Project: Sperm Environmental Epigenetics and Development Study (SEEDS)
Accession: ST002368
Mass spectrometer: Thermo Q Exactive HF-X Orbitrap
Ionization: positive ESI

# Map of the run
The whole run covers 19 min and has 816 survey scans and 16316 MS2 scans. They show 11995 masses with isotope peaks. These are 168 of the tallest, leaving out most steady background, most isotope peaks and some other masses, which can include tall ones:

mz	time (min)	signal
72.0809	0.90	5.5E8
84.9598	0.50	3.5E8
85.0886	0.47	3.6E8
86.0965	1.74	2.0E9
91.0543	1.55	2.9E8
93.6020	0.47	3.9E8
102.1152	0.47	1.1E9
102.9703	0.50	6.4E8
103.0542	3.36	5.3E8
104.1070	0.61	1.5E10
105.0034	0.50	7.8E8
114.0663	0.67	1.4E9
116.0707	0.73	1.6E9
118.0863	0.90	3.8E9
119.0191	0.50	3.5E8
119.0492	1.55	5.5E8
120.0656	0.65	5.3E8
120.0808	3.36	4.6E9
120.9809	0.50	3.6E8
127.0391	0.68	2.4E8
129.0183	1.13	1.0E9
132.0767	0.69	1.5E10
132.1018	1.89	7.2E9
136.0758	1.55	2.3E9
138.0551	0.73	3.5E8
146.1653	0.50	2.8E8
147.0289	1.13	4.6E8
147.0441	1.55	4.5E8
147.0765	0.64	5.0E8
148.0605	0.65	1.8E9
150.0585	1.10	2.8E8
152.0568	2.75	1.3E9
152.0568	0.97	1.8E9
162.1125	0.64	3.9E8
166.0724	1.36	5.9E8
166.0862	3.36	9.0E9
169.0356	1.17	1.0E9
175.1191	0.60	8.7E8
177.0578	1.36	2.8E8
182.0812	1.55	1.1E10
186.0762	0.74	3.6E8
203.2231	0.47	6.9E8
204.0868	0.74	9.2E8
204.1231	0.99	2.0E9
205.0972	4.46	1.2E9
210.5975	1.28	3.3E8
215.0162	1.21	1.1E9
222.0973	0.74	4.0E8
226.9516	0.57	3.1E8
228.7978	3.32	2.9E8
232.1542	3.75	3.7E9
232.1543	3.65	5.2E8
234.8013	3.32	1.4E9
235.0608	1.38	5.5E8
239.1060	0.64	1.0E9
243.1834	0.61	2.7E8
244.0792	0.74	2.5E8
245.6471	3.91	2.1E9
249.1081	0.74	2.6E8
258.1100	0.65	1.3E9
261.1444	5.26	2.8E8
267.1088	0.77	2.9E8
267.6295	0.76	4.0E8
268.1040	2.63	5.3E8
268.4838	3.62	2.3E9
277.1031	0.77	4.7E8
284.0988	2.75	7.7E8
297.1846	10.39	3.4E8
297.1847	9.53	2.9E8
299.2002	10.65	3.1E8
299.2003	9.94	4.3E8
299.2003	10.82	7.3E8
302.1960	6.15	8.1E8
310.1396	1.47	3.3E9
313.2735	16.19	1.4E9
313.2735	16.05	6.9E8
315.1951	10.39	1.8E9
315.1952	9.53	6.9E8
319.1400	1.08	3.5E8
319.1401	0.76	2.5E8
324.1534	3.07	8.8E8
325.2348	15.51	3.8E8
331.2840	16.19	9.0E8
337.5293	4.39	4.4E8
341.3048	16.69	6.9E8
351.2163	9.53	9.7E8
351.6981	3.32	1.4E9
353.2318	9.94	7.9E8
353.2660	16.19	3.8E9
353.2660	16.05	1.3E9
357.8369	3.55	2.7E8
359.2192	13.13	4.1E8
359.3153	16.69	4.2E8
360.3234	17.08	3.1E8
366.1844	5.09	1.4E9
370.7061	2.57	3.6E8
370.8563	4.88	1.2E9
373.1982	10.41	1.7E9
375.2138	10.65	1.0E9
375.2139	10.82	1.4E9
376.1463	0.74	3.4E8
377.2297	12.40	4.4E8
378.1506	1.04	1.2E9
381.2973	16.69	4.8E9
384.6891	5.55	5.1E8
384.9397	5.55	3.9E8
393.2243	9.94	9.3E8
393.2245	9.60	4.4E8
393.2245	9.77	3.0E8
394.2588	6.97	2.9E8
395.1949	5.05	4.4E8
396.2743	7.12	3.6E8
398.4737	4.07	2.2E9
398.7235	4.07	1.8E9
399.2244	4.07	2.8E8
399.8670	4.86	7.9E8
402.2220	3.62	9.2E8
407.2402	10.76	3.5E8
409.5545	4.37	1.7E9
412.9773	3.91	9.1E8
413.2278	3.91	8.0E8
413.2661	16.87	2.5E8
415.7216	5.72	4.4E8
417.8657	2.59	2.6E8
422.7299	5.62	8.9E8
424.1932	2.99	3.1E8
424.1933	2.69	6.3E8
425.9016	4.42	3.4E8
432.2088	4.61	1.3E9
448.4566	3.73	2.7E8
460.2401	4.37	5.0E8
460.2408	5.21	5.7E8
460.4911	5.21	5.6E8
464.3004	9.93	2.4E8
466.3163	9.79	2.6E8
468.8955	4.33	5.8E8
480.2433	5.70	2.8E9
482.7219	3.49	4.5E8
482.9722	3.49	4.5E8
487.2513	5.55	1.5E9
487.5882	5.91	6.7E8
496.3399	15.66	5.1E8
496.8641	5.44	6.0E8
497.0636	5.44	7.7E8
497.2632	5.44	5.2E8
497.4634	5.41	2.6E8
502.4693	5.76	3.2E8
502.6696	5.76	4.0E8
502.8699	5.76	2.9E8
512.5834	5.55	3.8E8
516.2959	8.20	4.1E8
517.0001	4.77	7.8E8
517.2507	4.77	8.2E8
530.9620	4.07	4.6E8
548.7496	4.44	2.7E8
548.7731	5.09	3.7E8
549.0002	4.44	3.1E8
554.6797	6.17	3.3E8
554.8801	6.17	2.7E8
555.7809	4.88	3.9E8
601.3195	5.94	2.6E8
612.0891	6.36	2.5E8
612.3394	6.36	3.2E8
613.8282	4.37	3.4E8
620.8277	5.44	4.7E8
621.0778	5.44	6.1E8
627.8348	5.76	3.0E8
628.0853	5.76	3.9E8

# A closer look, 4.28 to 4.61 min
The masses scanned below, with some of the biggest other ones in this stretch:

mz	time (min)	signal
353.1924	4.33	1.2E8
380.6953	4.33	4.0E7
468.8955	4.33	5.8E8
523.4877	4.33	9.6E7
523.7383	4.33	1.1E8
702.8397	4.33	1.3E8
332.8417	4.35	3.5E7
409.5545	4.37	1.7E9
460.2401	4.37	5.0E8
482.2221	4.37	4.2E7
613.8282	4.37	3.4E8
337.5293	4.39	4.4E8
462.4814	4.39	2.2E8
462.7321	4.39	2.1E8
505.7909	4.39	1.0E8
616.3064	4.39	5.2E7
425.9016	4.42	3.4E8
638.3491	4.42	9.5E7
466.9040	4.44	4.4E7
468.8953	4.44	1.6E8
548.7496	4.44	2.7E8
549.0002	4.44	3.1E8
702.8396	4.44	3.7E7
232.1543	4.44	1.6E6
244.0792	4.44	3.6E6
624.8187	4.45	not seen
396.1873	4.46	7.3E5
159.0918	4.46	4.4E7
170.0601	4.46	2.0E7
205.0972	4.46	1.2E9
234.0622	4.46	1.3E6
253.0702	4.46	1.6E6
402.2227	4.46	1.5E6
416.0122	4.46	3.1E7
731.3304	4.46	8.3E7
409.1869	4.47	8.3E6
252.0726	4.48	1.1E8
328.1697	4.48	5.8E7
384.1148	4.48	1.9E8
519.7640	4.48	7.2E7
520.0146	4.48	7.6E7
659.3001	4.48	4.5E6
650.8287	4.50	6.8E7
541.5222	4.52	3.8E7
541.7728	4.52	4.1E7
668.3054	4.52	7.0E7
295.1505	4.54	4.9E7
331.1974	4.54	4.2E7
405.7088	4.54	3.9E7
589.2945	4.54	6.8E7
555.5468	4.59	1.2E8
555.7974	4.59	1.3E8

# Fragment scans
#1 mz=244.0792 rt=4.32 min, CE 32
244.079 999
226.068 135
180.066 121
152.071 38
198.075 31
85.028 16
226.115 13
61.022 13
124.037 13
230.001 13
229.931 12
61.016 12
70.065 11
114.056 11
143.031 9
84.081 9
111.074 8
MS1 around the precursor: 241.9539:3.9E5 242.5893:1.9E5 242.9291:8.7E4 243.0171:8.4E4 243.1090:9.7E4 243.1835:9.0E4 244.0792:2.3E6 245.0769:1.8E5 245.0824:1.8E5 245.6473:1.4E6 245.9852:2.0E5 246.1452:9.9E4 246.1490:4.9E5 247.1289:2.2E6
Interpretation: Ion C8H15NNaO6+, likely [M+Na]+ of C8H15NO6; structure open. (p = 0.99). Class: Organooxygen compounds.
Fragment ions:
70.065 C4H8N+ (C4H7NaO6 lost)
84.081 C5H10N+ (C3H5NaO6 lost)
85.028 C4H5O2+ (C4H10NNaO4 lost)
114.056 C5H8NO2+ (C3H7NaO4 lost)
124.037 C4H7NNaO2+ (C4H8O4 lost)
143.031 C4H8NaO4+ (C4H7NO2 lost)
152.071 C8H10NO2+
226.068 C8H13NNaO5+ (H2O lost)
244.079 C8H15NNaO6+ precursor
Structure candidates for C8H15NO6 [M+Na]+, most likely first:
N-acetylglucosamine, CC(=O)NC1C(O)OC(CO)C(O)C1O (22%)
CN(C=O)C1C(O)OC(CO)C(O)C1O (10%)
N-Acetyl-D-Mannosamine, CC(=O)NC(C=O)C(O)C(O)C(O)CO (7%)
none of these (61%)

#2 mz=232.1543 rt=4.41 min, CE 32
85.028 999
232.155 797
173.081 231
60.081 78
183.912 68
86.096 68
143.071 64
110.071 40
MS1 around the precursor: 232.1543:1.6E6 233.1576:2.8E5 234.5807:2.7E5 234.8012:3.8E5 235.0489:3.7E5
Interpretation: CAR 4:0, C11H22NO4, [M]+ (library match). Belongs to acylcarnitine.
Fragment ions:
60.081 C3H10N+ (C8H12O4 lost)
85.028 C4H5O2+ (C7H17NO2 lost)
173.081 C8H13O4+ (C3H9N lost)
232.155 C11H22NO4+ precursor

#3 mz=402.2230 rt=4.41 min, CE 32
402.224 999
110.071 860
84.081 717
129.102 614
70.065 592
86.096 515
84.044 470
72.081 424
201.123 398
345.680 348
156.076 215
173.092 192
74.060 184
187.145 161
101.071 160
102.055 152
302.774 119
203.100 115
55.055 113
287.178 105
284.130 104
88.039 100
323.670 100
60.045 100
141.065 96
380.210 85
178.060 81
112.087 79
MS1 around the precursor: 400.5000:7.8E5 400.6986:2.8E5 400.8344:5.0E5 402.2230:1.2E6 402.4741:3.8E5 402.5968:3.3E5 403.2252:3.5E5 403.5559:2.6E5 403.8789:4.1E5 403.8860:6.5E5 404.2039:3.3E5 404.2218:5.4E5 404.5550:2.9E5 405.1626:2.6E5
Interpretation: By mass alone: 173.092 C7H13N2O3+, 141.065 C6H9N2O2+, 129.102 C6H13N2O+, 112.087 C5H10N3+, 110.071 C5H8N3+, 102.055 C4H8NO2+, 101.071 C4H9N2O+, 88.039 C3H6NO2+, 86.096 C5H12N+, 84.081 C5H10N+, 84.044 C4H6NO+, 74.060 C3H8NO+, 72.081 C4H10N+, 70.065 C4H8N+, 60.045 C2H6NO+, 55.055 C4H7+. Candidate ion formulas, none certain: C18H32N3O7+ 0.24. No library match.

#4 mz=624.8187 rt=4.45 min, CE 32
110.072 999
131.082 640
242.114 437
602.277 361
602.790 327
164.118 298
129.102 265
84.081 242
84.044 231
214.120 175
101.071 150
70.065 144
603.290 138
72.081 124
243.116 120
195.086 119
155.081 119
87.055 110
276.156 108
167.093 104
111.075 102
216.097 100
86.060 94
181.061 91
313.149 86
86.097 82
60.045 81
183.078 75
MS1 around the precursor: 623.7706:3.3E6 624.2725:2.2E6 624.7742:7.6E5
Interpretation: By mass alone: 167.093 C7H11N4O+, 164.118 C9H14N3+, 155.081 C7H11N2O2+, 131.082 C5H11N2O2+, 129.102 C6H13N2O+, 110.072 C5H8N3+, 101.071 C4H9N2O+, 87.055 C3H7N2O+, 86.097 C5H12N+, 86.060 C4H8NO+, 84.081 C5H10N+, 84.044 C4H6NO+, 72.081 C4H10N+, 70.065 C4H8N+, 60.045 C2H6NO+. No confident formula. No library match.

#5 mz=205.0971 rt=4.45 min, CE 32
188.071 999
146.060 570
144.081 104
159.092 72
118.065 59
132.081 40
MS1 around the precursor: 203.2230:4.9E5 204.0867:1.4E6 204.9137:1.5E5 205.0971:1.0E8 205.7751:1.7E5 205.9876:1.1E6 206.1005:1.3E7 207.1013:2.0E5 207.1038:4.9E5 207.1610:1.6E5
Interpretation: Putatively Tryptophan (C11H12N2O2, [M+H]+): NC(Cc1c[nH]c2ccccc12)C(=O)O Ambiguous: O=C(O)CNCc1c[nH]c2ccccc12 fits too. Compound class: Indoles and derivatives.
Fragment ions:
118.065 C8H8N+ (C3H5NO2 lost)
132.081 C9H10N+ (C2H3NO2 lost)
144.081 C10H10N+ (CH3NO2 lost)
146.060 C9H8NO+ (C2H5NO lost)
159.092 C10H11N2+ (CH2O2 lost)
188.071 C11H10NO2+ (NH3 lost)

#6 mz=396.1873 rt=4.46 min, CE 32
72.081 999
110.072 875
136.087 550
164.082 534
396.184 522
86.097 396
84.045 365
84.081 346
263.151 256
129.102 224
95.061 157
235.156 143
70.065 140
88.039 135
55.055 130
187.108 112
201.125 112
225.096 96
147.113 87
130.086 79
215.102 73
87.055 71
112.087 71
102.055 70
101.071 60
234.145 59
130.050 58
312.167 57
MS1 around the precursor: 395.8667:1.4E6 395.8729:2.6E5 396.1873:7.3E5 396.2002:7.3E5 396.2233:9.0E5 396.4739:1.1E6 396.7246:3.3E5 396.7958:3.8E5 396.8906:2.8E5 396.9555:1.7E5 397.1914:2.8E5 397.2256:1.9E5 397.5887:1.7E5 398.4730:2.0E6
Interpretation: Neutral losses: C12H20O10 to 72.081. By mass alone: 147.113 C6H15N2O2+, 136.087 C7H10N3+, 130.086 C6H12NO2+, 130.050 C5H8NO3+, 129.102 C6H13N2O+, 112.087 C5H10N3+, 110.072 C5H8N3+, 102.055 C4H8NO2+, 101.071 C4H9N2O+, 95.061 C5H7N2+, 88.039 C3H6NO2+, 87.055 C3H7N2O+, 86.097 C5H12N+, 84.081 C5H10N+, 84.045 C4H6NO+, 72.081 C4H10N+, 70.065 C4H8N+, 55.055 C4H7+. Candidate ion formulas, none certain: C17H26N5O6+ 0.13. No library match. The spectrum may be mixed.

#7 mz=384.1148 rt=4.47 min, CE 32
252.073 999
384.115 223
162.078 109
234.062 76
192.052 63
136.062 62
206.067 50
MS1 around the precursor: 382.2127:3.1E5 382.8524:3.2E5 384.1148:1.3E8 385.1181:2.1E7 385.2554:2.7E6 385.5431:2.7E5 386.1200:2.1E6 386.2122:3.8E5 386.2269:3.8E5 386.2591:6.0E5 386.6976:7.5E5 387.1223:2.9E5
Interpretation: Level 2: S-N6-succinyladenosine | C14H17N5O8 | [M+H]+ | OC(=O)C(CC(=O)O)Nc1ncnc2c1ncn2C1OC(CO)C(O)C1O. Class: Nucleosides, nucleotides, and analogues / Purine nucleosides.
Fragment ions:
136.062 C5H6N5+ protonated adenine
162.078 C7H8N5+
192.052 C7H6N5O2+ (C7H12O6 lost)
234.062 C9H8N5O3+ (C5H10O5 lost)
252.073 C9H10N5O4+ from *n1cnc2c(NC(CC(=O)O)C(=O)O)ncnc21
384.115 C14H18N5O8+ precursor

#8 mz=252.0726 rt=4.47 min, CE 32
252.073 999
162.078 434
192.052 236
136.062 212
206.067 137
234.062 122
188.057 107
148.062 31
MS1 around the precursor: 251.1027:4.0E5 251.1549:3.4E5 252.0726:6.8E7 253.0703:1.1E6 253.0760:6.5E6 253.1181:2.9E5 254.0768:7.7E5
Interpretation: Appears at about the same time as scan 7, which has this ion among its fragments, so it may be a piece formed before the scan. Going by this scan only: Composition C9H10N5O4+; not identified further. (p = 1.00). Class: Carboxylic acids and derivatives.
Fragment ions:
136.062 C5H6N5+ (C4H4O4 lost)
148.062 C6H6N5+ (C3H4O4 lost)
162.078 C7H8N5+ (C2H2O4 lost)
188.057 C8H6N5O+ (CH2O2 + H2O lost)
192.052 C7H6N5O2+ (C2H4O2 lost)
206.067 C8H8N5O2+ (CH2O2 lost)
234.062 C9H8N5O3+ (H2O lost)
252.073 C9H10N5O4+ precursor

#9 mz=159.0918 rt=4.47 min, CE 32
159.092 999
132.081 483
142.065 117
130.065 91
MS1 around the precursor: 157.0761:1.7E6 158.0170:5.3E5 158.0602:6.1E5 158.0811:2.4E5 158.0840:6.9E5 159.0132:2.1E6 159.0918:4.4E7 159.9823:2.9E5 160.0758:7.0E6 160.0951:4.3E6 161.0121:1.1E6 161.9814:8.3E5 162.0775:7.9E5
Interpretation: Ion C10H11N2+, likely [M+H]+ of C10H10N2; structure open. (p = 0.81).
Fragment ions:
130.065 C9H8N+ (CH3N lost)
132.081 C9H10N+ (HCN lost)
142.065 C10H8N+ (NH3 lost)
159.092 C10H11N2+ precursor
Structure candidates for C10H10N2 [M+H]+, most likely first:
1,2,3,4-tetrahydropyrrolo[2,3-b]indole, c1ccc2c3c([nH]c2c1)NCC3 (15%)
none of these (85%)

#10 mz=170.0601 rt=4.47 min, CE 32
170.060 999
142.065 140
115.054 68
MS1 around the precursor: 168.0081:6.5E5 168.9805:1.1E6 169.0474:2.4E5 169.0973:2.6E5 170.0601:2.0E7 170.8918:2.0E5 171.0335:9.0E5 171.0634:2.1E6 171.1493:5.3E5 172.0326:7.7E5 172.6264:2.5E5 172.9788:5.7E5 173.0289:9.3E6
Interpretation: Composition C11H8NO+; not identified further. (p = 1.00).
Fragment ions:
115.054 C9H7+ (C2HNO lost)
142.065 C10H8N+ (CO lost)
170.060 C11H8NO+ precursor
Structure candidates, most likely first:
3-amino-2-naphthoic acid, Nc1cc2ccccc2cc1C(=O)O as [M+H-H2O]+ (13%)
Indoleacrylic acid, O=C(O)C=Cc1c[nH]c2ccccc12 as [M+H-H2O]+ (4%)
pyrrolo[1,2-a]indol-4-one, O=C1c2ccccc2-n2cccc21 as [M+H]+ (4%)
2H-indeno[1,2-c]pyrrol-4-one, O=C1c2ccccc2-c2c[nH]cc21 as [M+H]+ (3%)
1H-indeno[1,2-b]pyrrol-4-one, O=C1c2ccccc2-c2[nH]ccc21 as [M+H]+ (3%)
none of these (73%)

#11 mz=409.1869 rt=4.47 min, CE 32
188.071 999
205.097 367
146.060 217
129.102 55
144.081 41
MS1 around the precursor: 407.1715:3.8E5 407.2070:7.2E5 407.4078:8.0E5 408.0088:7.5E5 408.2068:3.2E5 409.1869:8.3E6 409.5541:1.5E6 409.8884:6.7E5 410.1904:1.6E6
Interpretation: Composition C22H25N4O4+; not identified further. (p = 1.00). Class: Indoles and derivatives.
Fragment ions:
129.102 C6H13N2O+
144.081 C10H10N+
146.060 C9H8NO+
188.071 C11H10NO2+
205.097 C11H13N2O2+

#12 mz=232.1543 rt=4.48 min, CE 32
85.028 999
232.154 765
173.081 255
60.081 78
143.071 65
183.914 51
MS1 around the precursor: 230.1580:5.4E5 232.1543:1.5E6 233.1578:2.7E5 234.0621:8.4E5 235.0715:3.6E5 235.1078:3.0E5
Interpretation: acylcarnitine; CAR 4:0; C11H21NO4; [M+H]+.
Fragment ions:
60.081 C3H10N+ (C8H12O4 lost)
85.028 C4H5O2+ (C7H17NO2 lost)
143.071 C7H11O3+ (C4H11NO lost)
173.081 C8H13O4+ (C3H9N lost)
232.154 C11H22NO4+ precursor

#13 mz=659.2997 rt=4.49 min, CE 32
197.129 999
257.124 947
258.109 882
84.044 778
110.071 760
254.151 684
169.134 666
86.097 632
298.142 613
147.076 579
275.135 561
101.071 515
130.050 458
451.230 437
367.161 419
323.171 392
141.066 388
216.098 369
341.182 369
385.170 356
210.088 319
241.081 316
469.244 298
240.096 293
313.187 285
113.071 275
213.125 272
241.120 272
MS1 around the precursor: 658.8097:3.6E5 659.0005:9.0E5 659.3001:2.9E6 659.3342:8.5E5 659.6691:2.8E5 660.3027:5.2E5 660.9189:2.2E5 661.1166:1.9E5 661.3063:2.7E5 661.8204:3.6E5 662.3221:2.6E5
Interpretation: By mass alone: 169.134 C9H17N2O+, 147.076 C5H11N2O3+, 141.066 C6H9N2O2+, 130.050 C5H8NO3+, 113.071 C5H9N2O+, 110.071 C5H8N3+, 101.071 C4H9N2O+, 86.097 C5H12N+, 84.044 C4H6NO+. No confident formula. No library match.

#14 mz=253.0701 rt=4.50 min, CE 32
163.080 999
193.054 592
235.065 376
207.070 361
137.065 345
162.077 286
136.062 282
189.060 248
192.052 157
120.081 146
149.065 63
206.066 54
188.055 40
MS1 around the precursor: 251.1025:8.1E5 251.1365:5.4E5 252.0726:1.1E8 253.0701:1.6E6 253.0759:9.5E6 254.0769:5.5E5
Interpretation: By mass alone: 162.077 C7H8N5+, 136.062 C5H6N5+. No confident formula. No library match. The spectrum may be mixed.

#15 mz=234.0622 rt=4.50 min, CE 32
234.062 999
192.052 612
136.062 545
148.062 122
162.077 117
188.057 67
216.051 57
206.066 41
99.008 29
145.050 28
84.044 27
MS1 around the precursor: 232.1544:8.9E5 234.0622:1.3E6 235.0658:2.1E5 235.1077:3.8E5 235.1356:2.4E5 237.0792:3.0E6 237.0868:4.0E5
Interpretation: Composition C9H8N5O3+; not identified further. (p = 0.99).
Fragment ions:
99.008 C4H3O3+ (C5H5N5 lost)
136.062 C5H6N5+ (C4H2O3 lost)
145.050 C7H5N4+ (C2H3NO3 lost)
148.062 C6H6N5+ (C3H2O3 lost)
162.077 C7H8N5+ (C2O3 lost)
188.057 C8H6N5O+ (CH2O2 lost)
192.052 C7H6N5O2+ (C2H2O lost)
216.051 C9H6N5O2+ (H2O lost)
234.062 C9H8N5O3+ precursor

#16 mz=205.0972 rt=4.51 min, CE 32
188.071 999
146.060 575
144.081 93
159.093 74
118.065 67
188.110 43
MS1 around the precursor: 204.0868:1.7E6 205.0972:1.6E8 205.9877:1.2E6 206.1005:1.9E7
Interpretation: C11H12N2O2, seen as [M+H]+. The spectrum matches Tryptophan, NC(Cc1c[nH]c2ccccc12)C(=O)O (MSI level 2). The spectrum does not separate it from O=C(O)CNCc1c[nH]c2ccccc12. Class: Indoles and derivatives.
Fragment ions:
118.065 C8H8N+ (C3H5NO2 lost)
144.081 C10H10N+ (CH3NO2 lost)
146.060 C9H8NO+ (C2H5NO lost)
159.093 C10H11N2+ (CH2O2 lost)
188.071 C11H10NO2+ (NH3 lost)

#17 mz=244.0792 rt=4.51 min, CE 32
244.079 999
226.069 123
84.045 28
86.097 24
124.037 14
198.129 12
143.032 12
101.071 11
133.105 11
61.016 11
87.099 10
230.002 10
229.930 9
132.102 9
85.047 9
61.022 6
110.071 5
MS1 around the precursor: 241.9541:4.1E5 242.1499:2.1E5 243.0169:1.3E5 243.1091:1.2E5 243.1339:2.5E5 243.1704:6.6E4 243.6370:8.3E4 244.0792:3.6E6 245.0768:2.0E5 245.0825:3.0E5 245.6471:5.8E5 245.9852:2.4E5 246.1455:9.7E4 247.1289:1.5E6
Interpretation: Ion C8H15NNaO6+, likely [M+Na]+ of C8H15NO6; structure open. (p = 0.97). Class: Organooxygen compounds.
Fragment ions:
84.045 C4H6NO+ (C4H9NaO5 lost)
86.097 C5H12N+ (C3H3NaO6 lost)
124.037 C4H7NNaO2+ (C4H8O4 lost)
132.102 C6H14NO2+ (C2HNaO4 lost)
143.032 C4H8NaO4+ (C4H7NO2 lost)
226.069 C8H13NNaO5+ (H2O lost)
244.079 C8H15NNaO6+ precursor

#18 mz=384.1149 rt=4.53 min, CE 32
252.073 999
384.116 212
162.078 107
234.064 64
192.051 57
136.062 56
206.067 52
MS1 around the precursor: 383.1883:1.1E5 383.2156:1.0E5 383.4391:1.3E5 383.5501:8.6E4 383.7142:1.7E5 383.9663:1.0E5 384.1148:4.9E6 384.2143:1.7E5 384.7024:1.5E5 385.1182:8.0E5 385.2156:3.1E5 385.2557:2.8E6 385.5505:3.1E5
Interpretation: S-N6-succinyladenosine, C14H17N5O8, [M+H]+, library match (level 2). SMILES O=C(O)CC(Nc1ncnc2c1ncn2C1OC(CO)C(O)C1O)C(=O)O. Compound class: Nucleosides, nucleotides, and analogues > Purine nucleosides.
Fragment ions:
136.062 C5H6N5+ protonated adenine
162.078 C7H8N5+
192.051 C6H10NO6+ (C8H8N4O2 lost)
206.067 C8H8N5O2+ (C6H10O6 lost)
252.073 C9H10N5O4+ from *n1cnc2c(NC(CC(=O)O)C(=O)O)ncnc21
384.116 C14H18N5O8+ precursor

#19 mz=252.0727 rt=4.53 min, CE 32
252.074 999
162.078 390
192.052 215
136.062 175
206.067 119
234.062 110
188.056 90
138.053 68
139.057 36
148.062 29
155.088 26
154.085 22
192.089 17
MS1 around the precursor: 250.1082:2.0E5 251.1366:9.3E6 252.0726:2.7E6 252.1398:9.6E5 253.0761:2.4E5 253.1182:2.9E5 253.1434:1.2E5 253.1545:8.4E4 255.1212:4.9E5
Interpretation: Comes out with scan 7, whose fragments include this mass, so it may be a piece broken off in the ion source. Going by this scan only: Composition C9H10N5O4+; not identified further. (p = 1.00). Class: Carboxylic acids and derivatives.
Fragment ions:
136.062 C5H6N5+ (C4H4O4 lost)
138.053 C5H6N4O+•
148.062 C6H6N5+ (C3H4O4 lost)
162.078 C7H8N5+ (C2H2O4 lost)
188.056 C8H6N5O+ (CH2O2 + H2O lost)
192.052 C7H6N5O2+ (C2H4O2 lost)
206.067 C8H8N5O2+ (CH2O2 lost)
234.062 C9H8N5O3+ (H2O lost)
252.074 C9H10N5O4+ precursor

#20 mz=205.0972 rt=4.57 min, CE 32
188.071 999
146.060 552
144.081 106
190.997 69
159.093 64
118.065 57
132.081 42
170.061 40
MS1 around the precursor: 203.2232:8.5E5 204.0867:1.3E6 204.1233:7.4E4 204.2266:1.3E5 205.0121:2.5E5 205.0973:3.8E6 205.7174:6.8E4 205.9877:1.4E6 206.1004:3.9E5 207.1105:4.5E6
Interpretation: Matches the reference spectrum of Tryptophan. Formula C11H12N2O2, ion [M+H]+, structure [nH]1cc(CC(N)C(=O)O)c2ccccc12. The isomer O=C(O)CNCc1c[nH]c2ccccc12 fits about as well. Compound class: Indoles and derivatives.
Fragment ions:
118.065 C8H8N+ (C3H5NO2 lost)
132.081 C9H10N+ (C2H3NO2 lost)
144.081 C10H10N+ (CH3NO2 lost)
146.060 C9H8NO+ (C2H5NO lost)
170.061 C11H8NO+ (H2O + NH3 lost)
188.071 C11H10NO2+ (NH3 lost)

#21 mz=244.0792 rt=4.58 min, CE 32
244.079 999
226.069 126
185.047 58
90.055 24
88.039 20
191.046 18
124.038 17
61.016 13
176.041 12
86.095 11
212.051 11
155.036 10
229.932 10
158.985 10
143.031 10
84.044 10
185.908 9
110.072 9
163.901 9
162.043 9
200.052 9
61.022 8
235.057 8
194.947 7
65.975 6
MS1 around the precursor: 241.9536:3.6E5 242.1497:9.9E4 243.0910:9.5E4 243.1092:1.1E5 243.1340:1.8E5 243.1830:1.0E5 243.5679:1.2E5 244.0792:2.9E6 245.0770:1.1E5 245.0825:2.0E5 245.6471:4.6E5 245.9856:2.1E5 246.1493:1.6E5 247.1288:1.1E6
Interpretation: Composition C8H15NNaO6+; not identified further. (p = 0.96).
Fragment ions:
84.044 C4H6NO+ (C4H9NaO5 lost)
88.039 C3H6NO2+ (C5H9NaO4 lost)
90.055 C3H8NO2+ (C5H7NaO4 lost)
143.031 C4H8NaO4+ (C4H7NO2 lost)
200.052 C6H11NNaO5+ (C2H4O lost)
226.069 C8H13NNaO5+ (H2O lost)
244.079 C8H15NNaO6+ precursor

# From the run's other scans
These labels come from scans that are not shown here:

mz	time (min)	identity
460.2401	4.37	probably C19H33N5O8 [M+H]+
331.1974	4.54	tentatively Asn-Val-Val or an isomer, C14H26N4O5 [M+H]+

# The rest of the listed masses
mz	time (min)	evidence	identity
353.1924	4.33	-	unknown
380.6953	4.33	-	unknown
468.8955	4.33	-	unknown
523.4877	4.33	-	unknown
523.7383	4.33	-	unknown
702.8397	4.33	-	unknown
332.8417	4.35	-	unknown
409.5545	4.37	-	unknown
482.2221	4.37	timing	probably [M+Na]+ of the molecule that gives 460.2401 (C19H33N5O8)
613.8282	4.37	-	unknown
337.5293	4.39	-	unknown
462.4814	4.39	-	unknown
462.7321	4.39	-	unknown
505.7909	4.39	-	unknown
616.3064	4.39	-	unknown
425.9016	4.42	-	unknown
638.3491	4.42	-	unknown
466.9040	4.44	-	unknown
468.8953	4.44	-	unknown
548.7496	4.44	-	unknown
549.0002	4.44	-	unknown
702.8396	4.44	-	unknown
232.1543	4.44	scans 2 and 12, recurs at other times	putatively CAR 4:0, C11H22NO4 [M]+ (perhaps background, or a peak's tail)
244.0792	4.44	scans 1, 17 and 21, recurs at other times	probably C8H15NO6 [M+Na]+ (perhaps background, or a peak's tail)
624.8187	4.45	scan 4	unknown
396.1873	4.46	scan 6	unknown
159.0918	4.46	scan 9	probably C10H10N2 [M+H]+
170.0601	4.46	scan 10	C11H8NO+
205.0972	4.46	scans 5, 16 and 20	putatively Tryptophan or an isomer, C11H12N2O2 [M+H]+
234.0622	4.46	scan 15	C9H8N5O3+
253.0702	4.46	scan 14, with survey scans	probably an isotope peak of 252.0726
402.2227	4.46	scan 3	unknown
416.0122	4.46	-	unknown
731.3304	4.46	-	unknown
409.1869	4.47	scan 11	C22H25N4O4+
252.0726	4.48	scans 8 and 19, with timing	C9H10N5O4+, probably an in-source fragment of the molecule that gives 384.1148 (putatively S-N6-succinyladenosine)
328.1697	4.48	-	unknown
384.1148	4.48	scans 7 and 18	putatively S-N6-succinyladenosine, C14H17N5O8 [M+H]+
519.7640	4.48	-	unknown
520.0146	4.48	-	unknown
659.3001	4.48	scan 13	unknown
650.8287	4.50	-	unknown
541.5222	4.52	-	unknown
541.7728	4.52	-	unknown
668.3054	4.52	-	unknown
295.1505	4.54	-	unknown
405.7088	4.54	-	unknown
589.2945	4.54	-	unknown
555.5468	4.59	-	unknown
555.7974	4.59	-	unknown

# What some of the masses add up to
- At 4.37 min, 2 masses probably come from one molecule, C19H33N5O8: 460.2401 [M+H]+ and 482.2221 [M+Na]+.
- At 4.48 min, 2 masses probably come from one molecule, putatively S-N6-succinyladenosine (C14H17N5O8): 384.1148 [M+H]+ and 252.0726 fragment.